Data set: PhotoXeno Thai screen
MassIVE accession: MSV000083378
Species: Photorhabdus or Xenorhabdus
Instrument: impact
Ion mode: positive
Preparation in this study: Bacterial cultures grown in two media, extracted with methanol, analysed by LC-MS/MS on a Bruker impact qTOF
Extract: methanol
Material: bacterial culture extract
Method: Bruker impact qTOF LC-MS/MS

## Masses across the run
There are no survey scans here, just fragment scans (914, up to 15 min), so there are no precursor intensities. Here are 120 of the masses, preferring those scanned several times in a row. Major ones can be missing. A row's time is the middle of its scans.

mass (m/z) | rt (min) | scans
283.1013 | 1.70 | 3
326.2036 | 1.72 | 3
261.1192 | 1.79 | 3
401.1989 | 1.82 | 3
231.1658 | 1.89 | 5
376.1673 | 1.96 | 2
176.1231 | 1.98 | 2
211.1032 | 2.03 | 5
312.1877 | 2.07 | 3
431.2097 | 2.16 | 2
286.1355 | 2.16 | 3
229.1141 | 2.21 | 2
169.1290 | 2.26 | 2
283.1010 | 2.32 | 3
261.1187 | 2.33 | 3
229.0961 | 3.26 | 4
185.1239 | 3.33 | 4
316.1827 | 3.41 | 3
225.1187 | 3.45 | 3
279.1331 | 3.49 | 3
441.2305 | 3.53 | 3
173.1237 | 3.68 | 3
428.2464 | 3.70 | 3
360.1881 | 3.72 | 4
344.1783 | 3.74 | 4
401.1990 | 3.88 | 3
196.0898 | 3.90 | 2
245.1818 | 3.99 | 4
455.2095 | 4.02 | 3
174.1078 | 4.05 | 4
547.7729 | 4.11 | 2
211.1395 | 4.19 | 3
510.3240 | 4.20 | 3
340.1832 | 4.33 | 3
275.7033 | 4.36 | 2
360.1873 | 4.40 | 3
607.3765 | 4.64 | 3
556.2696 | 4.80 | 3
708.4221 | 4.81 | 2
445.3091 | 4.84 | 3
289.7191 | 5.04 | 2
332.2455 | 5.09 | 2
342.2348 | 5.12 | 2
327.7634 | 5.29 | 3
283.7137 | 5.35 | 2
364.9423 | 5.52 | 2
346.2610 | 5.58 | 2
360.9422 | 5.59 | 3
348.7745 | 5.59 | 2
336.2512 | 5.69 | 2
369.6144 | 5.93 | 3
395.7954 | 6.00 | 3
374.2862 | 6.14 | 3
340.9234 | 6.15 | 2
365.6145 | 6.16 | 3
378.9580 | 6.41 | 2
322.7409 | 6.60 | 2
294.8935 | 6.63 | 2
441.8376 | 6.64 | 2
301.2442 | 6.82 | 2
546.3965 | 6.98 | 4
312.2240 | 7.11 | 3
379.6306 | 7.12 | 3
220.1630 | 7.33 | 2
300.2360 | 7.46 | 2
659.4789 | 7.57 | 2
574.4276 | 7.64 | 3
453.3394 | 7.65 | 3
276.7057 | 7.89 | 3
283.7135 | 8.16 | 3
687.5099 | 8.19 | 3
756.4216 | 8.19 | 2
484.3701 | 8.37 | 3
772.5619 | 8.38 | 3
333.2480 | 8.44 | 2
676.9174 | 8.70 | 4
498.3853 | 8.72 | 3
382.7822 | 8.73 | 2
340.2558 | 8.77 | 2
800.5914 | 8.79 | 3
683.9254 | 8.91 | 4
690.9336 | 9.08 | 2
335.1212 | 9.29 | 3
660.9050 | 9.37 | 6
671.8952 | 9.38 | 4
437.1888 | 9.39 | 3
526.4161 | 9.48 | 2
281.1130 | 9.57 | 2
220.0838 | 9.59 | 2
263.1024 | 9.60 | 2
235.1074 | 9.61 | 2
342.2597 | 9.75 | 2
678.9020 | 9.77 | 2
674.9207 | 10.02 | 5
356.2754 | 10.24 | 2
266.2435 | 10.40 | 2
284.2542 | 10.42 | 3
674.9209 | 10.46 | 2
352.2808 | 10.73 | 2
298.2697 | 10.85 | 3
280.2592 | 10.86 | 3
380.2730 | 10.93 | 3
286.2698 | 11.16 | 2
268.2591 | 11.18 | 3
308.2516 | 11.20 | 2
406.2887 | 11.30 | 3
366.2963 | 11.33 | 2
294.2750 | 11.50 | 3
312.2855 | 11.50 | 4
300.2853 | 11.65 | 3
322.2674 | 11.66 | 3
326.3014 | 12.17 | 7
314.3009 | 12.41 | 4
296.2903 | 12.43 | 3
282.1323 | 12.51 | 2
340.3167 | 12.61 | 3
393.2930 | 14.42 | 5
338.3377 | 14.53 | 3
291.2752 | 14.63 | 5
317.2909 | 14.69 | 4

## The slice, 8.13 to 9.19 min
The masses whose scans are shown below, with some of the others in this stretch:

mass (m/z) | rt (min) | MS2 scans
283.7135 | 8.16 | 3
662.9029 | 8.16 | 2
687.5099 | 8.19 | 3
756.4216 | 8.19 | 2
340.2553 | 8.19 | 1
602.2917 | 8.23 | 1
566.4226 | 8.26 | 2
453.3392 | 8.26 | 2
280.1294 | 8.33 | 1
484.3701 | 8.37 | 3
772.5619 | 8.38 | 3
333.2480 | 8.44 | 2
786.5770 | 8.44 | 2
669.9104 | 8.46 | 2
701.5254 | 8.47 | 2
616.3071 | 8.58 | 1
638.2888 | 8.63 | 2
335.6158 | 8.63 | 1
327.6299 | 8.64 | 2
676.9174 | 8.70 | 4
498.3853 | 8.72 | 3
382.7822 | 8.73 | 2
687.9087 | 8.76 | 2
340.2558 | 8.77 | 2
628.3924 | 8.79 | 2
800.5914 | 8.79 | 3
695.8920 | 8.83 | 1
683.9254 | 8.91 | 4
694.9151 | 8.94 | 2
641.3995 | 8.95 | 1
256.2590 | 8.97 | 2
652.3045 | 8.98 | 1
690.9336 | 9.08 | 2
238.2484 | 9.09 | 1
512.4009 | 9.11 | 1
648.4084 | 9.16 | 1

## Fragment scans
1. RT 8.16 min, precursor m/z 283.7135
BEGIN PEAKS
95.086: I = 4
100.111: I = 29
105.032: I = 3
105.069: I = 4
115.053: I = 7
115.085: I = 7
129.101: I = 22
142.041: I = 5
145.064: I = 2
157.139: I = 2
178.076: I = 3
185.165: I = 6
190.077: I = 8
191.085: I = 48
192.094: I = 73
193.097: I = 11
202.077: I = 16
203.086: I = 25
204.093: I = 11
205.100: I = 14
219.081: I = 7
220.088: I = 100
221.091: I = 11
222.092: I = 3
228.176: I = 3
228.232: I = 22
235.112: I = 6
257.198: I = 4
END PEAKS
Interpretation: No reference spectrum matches. No formula scored well.

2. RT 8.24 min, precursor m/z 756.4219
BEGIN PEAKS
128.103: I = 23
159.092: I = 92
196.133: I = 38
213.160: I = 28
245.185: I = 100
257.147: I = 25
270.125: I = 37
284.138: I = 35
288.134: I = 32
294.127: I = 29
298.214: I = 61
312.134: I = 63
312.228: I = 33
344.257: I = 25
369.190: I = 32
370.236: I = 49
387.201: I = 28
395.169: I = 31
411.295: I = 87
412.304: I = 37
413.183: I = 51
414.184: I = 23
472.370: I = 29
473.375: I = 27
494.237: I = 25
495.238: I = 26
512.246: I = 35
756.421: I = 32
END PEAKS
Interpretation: Assigned ions: 245.185 C12H25N2O3+, 196.133 C11H18NO2+, 159.092 C10H11N2+. Tentative composition C38H58N7O9+. Estimated probability 0.72.

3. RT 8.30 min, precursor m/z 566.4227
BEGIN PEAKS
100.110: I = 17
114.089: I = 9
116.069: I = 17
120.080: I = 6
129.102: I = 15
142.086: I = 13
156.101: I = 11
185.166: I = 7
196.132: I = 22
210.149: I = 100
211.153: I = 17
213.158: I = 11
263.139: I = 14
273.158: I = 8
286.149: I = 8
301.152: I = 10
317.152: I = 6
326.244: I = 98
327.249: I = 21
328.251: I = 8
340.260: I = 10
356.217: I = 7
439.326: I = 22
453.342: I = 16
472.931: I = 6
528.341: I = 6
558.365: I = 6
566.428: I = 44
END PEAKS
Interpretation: Assigned product ions: 326.244 C17H32N3O3+, 210.149 C12H20NO2+, 196.132 C11H18NO2+, 100.110 C6H14N+. Tentative composition C30H56N5O5+. Estimated probability 0.61.

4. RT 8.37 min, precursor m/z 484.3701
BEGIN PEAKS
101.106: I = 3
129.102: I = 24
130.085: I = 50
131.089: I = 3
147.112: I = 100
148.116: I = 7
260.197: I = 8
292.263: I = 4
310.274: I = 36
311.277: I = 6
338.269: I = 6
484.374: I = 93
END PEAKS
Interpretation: Fragments: 338.269 C20H36NO3+, 310.274 C19H36NO2+, 147.112 C6H15N2O2+, 130.085 C6H12NO2+. Ion C26H50N3O5+, likely [M+H]+ of C26H49N3O5; structure open. Estimated probability 0.85.

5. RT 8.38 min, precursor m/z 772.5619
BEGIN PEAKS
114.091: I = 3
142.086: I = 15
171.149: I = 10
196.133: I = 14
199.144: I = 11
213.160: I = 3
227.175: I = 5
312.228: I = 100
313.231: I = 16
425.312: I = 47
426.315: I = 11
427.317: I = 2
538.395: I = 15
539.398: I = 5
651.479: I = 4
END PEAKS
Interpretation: Assigned product ions: 199.144 C10H19N2O2+, 196.133 C11H18NO2+, 171.149 C9H19N2O+, 142.086 C7H12NO2+. Tentative composition C42H74N7O6+. Estimated probability 0.69.

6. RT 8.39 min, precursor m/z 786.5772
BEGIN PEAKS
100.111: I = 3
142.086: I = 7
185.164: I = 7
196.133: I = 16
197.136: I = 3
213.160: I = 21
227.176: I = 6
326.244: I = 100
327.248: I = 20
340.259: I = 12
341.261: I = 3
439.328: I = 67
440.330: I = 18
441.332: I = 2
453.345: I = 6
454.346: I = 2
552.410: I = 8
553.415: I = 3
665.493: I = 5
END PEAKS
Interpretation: Fragments: 213.160 C11H21N2O2+, 196.133 C11H18NO2+, 185.164 C10H21N2O+, 142.086 C7H12NO2+. Tentatively CNC(C(=O)NC(C(=O)N(C)C(C(=O)N(C)C(C(=O)N(C)C(C(=O)N(C)C(C(=O)NCCc1ccccc1)C(C)C)C(C)C)C(C)C)C(C)C)C(C)C)C(C)C or a related isomer (C43H75N7O6, [M+H]+). Estimated probability 0.51. Class: Carboxylic acids and derivatives.
Possible structures for C43H75N7O6 [M+H]+ (probability):
- CNC(C(=O)NC(C(=O)N(C)C(C(=O)N(C)C(C(=O)N(C)C(C(=O)N(C)C(C(=O)NCCc1ccccc1)C(C)C)C(C)C)C(C)C)C(C)C)C(C)C)C(C)C: 0.33
- CC(C)C(N)C(=O)N(C)C(C(=O)N(C)C(C(=O)N(C)C(C(=O)N(C)C(C(=O)N(C)C(C(=O)NCCc1ccccc1)C(C)C)C(C)C)C(C)C)C(C)C)C(C)C (in silico): 0.04
- other: 0.63

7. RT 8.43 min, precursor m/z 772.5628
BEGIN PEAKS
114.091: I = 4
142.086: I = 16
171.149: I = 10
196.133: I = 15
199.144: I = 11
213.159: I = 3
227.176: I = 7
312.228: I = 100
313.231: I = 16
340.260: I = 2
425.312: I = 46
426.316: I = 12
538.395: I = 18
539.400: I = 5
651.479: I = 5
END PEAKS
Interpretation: Assigned product ions: 199.144 C10H19N2O2+, 196.133 C11H18NO2+, 142.086 C7H12NO2+. Tentative composition C42H74N7O6+. Estimated probability 0.69.

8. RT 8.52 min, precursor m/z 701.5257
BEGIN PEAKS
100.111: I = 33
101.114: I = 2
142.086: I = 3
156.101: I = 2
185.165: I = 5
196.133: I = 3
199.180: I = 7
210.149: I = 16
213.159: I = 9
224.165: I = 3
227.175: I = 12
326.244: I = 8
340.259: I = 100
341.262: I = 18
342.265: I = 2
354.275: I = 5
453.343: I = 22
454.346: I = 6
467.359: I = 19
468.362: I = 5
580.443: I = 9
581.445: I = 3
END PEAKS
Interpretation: Assigned ions: 213.159 C11H21N2O2+, 210.149 C12H20NO2+, 199.180 C11H23N2O+, 185.165 C10H21N2O+, 100.111 C6H14N+. [M+H]+ of C39H68N6O5; probably Rhabdopeptide 700.5, CNC(C(=O)N(C)C(CC(C)C)C(=O)N(C)C(C(=O)N(C)C(C(=O)N(C)C(C(=O)NCCc1ccccc1)C(C)C)C(C)C)C(C)C)C(C)C or a near isomer. Estimated probability 0.71.

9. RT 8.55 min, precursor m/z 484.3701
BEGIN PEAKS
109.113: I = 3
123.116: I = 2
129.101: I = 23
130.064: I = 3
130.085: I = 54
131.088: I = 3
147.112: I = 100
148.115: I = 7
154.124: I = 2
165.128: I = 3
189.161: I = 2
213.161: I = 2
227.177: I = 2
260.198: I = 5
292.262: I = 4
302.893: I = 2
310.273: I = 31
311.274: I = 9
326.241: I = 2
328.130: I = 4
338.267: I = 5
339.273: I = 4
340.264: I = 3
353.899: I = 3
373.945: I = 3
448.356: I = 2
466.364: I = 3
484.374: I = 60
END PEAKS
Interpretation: Fragment formulas: 310.273 C19H36NO2+, 147.112 C6H15N2O2+, 130.085 C6H12NO2+. Ion C26H50N3O5+, likely [M+H]+ of C26H49N3O5; structure open. Estimated probability 0.83.

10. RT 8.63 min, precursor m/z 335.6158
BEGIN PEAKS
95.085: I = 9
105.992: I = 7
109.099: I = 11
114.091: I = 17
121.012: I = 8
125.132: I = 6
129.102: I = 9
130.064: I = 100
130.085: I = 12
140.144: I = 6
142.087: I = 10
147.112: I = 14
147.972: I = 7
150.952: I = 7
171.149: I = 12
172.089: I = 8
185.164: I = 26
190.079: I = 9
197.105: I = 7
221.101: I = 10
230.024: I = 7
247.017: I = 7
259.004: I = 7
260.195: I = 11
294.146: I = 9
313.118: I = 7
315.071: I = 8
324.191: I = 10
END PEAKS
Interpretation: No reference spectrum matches. No formula scored well. Fragments with one fitting formula: 125.132 C9H17+.

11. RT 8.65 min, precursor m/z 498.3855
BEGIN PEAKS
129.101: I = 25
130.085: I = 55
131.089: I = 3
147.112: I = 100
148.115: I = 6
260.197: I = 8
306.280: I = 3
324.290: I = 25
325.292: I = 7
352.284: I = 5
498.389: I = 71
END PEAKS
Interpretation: Fragments: 147.112 C6H15N2O2+, 130.085 C6H12NO2+. Ion C27H52N3O5+, likely [M+H]+ of C27H51N3O5; structure open. Estimated probability 0.81.

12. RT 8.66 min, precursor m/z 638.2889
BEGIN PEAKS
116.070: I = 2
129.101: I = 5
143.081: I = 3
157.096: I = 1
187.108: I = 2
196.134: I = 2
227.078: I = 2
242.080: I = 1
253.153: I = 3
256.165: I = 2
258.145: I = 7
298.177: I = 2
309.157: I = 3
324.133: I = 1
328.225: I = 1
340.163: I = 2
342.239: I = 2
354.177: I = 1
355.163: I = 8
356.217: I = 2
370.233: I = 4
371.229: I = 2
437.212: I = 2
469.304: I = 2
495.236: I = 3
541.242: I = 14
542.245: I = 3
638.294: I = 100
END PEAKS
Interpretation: Assigned ions: 196.134 C11H18NO2+, 116.070 C5H10NO2+. Tentative composition C34H41N5NaO6+. Estimated probability 0.61.

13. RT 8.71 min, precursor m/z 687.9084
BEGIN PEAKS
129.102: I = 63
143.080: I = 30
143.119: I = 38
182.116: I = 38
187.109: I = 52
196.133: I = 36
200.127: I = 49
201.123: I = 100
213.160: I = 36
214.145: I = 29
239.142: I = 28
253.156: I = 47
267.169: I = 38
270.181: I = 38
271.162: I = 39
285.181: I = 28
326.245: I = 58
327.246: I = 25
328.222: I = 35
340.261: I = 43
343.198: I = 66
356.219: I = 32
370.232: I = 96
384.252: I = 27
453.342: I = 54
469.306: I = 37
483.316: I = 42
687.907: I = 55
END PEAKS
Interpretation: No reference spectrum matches. No formula scored well. Fragments with one fitting formula: 143.119 C7H15N2O+.

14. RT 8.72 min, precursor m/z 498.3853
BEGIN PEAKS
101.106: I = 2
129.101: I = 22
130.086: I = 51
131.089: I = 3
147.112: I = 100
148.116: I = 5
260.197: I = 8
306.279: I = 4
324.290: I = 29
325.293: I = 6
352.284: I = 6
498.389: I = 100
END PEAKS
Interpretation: Peaks explained: 147.112 C6H15N2O2+, 130.086 C6H12NO2+. Ion C27H52N3O5+, likely [M+H]+ of C27H51N3O5; structure open. Estimated probability 0.81.

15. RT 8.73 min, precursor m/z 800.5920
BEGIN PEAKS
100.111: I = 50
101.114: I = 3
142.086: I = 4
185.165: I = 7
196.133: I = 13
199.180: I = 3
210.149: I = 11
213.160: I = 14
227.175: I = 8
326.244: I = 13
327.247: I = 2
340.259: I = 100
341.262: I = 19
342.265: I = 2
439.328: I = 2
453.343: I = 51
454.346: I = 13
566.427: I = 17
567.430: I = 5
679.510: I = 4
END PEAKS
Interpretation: Assigned product ions: 213.160 C11H21N2O2+, 100.111 C6H14N+. Ion C44H78N7O6+, likely [M+H]+ of C44H77N7O6; structure open. Estimated probability 0.76.
Possible structures for C44H77N7O6 [M+H]+ (probability):
- Rhabdopeptide 5, CNC(CC(C)C)C(=O)N(C)C(C(=O)NC(C(=O)N(C)C(C(=O)N(C)C(C(=O)N(C)C(C(=O)NCCc1ccccc1)C(C)C)C(C)C)C(C)C)C(C)C)C(C)C: 0.15
- CNC(CC(C)C)C(=O)NC(C(=O)N(C)C(C(=O)N(C)C(C(=O)N(C)C(C(=O)N(C)C(C(=O)NCCc1ccccc1)C(C)C)C(C)C)C(C)C)C(C)C)C(C)C: 0.05
- CC(C)C(NC(=O)C(C(C)C)N(C)C)C(=O)N(C)C(C(=O)N(C)C(C(=O)N(C)C(C(=O)N(C)C(C(=O)NCCc1ccccc1)C(C)C)C(C)C)C(C)C)C(C)C (in silico): 0.05
- other: 0.75

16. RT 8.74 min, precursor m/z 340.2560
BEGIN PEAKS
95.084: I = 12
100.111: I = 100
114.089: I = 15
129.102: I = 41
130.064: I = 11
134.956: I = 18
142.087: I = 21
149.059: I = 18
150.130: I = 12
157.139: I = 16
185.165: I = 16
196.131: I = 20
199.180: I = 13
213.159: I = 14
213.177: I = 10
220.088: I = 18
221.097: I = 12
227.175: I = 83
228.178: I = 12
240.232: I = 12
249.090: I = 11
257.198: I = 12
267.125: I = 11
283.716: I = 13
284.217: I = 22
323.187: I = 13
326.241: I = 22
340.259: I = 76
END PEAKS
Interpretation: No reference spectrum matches. Ranked ion formulas (unconfirmed): C18H34N3O3+, score 0.30. Fragments with one fitting formula: 100.111 C6H14N+.

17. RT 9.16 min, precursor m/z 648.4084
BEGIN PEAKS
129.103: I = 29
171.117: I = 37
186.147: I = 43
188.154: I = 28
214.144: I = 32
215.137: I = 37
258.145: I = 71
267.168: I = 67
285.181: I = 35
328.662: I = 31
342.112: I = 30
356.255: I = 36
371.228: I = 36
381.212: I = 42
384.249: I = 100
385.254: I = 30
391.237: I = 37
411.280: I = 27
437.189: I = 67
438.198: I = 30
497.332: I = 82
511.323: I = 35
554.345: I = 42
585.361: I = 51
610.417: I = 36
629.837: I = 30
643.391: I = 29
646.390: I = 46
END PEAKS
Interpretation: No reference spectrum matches. No formula scored well.

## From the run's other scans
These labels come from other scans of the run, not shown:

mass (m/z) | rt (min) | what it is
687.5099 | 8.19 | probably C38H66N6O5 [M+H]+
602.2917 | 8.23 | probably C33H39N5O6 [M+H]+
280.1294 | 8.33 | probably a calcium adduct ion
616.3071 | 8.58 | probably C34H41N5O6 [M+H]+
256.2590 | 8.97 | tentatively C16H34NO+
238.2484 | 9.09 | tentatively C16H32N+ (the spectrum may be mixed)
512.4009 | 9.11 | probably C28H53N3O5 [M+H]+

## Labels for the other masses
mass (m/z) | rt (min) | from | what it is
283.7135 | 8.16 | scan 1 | unknown
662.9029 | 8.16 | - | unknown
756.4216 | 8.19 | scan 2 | tentatively C38H58N7O9+
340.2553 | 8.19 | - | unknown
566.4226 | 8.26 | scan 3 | tentatively C30H56N5O5+
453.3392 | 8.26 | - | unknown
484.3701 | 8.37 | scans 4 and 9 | probably C26H49N3O5 [M+H]+
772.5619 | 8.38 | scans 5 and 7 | tentatively C42H74N7O6+
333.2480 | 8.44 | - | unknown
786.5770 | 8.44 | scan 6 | tentatively CNC(C(=O)NC(C(=O)N(C)C(C(=O)N(C)C(C(=O)N(C)C(C(=O)N(C)C(C(=O)NCCc1ccccc1)C(C)C)C(C)C)C(C)C)C(C)C)C(C)C)C(C)C or an isomer, C43H75N7O6 [M+H]+
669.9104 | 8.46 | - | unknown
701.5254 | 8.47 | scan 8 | likely Rhabdopeptide 700.5 or an isomer, C39H68N6O5 [M+H]+
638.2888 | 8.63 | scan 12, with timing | probably [M+Na]+ of the molecule that gives 616.3071 (C34H41N5O6)
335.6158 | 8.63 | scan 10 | unknown
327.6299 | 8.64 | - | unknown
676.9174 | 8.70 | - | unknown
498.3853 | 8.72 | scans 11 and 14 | probably C27H51N3O5 [M+H]+
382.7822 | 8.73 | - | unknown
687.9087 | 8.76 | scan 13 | unknown
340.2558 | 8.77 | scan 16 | unknown
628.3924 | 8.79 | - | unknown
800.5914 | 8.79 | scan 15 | probably C44H77N7O6 [M+H]+
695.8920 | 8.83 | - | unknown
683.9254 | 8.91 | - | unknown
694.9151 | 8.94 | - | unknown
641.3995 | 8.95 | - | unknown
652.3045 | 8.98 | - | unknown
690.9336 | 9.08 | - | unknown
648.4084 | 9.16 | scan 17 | unknown

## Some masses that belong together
- At 8.58 min, 2 masses probably come from one molecule, C34H41N5O6: 616.3071 [M+H]+ and 638.2888 [M+Na]+.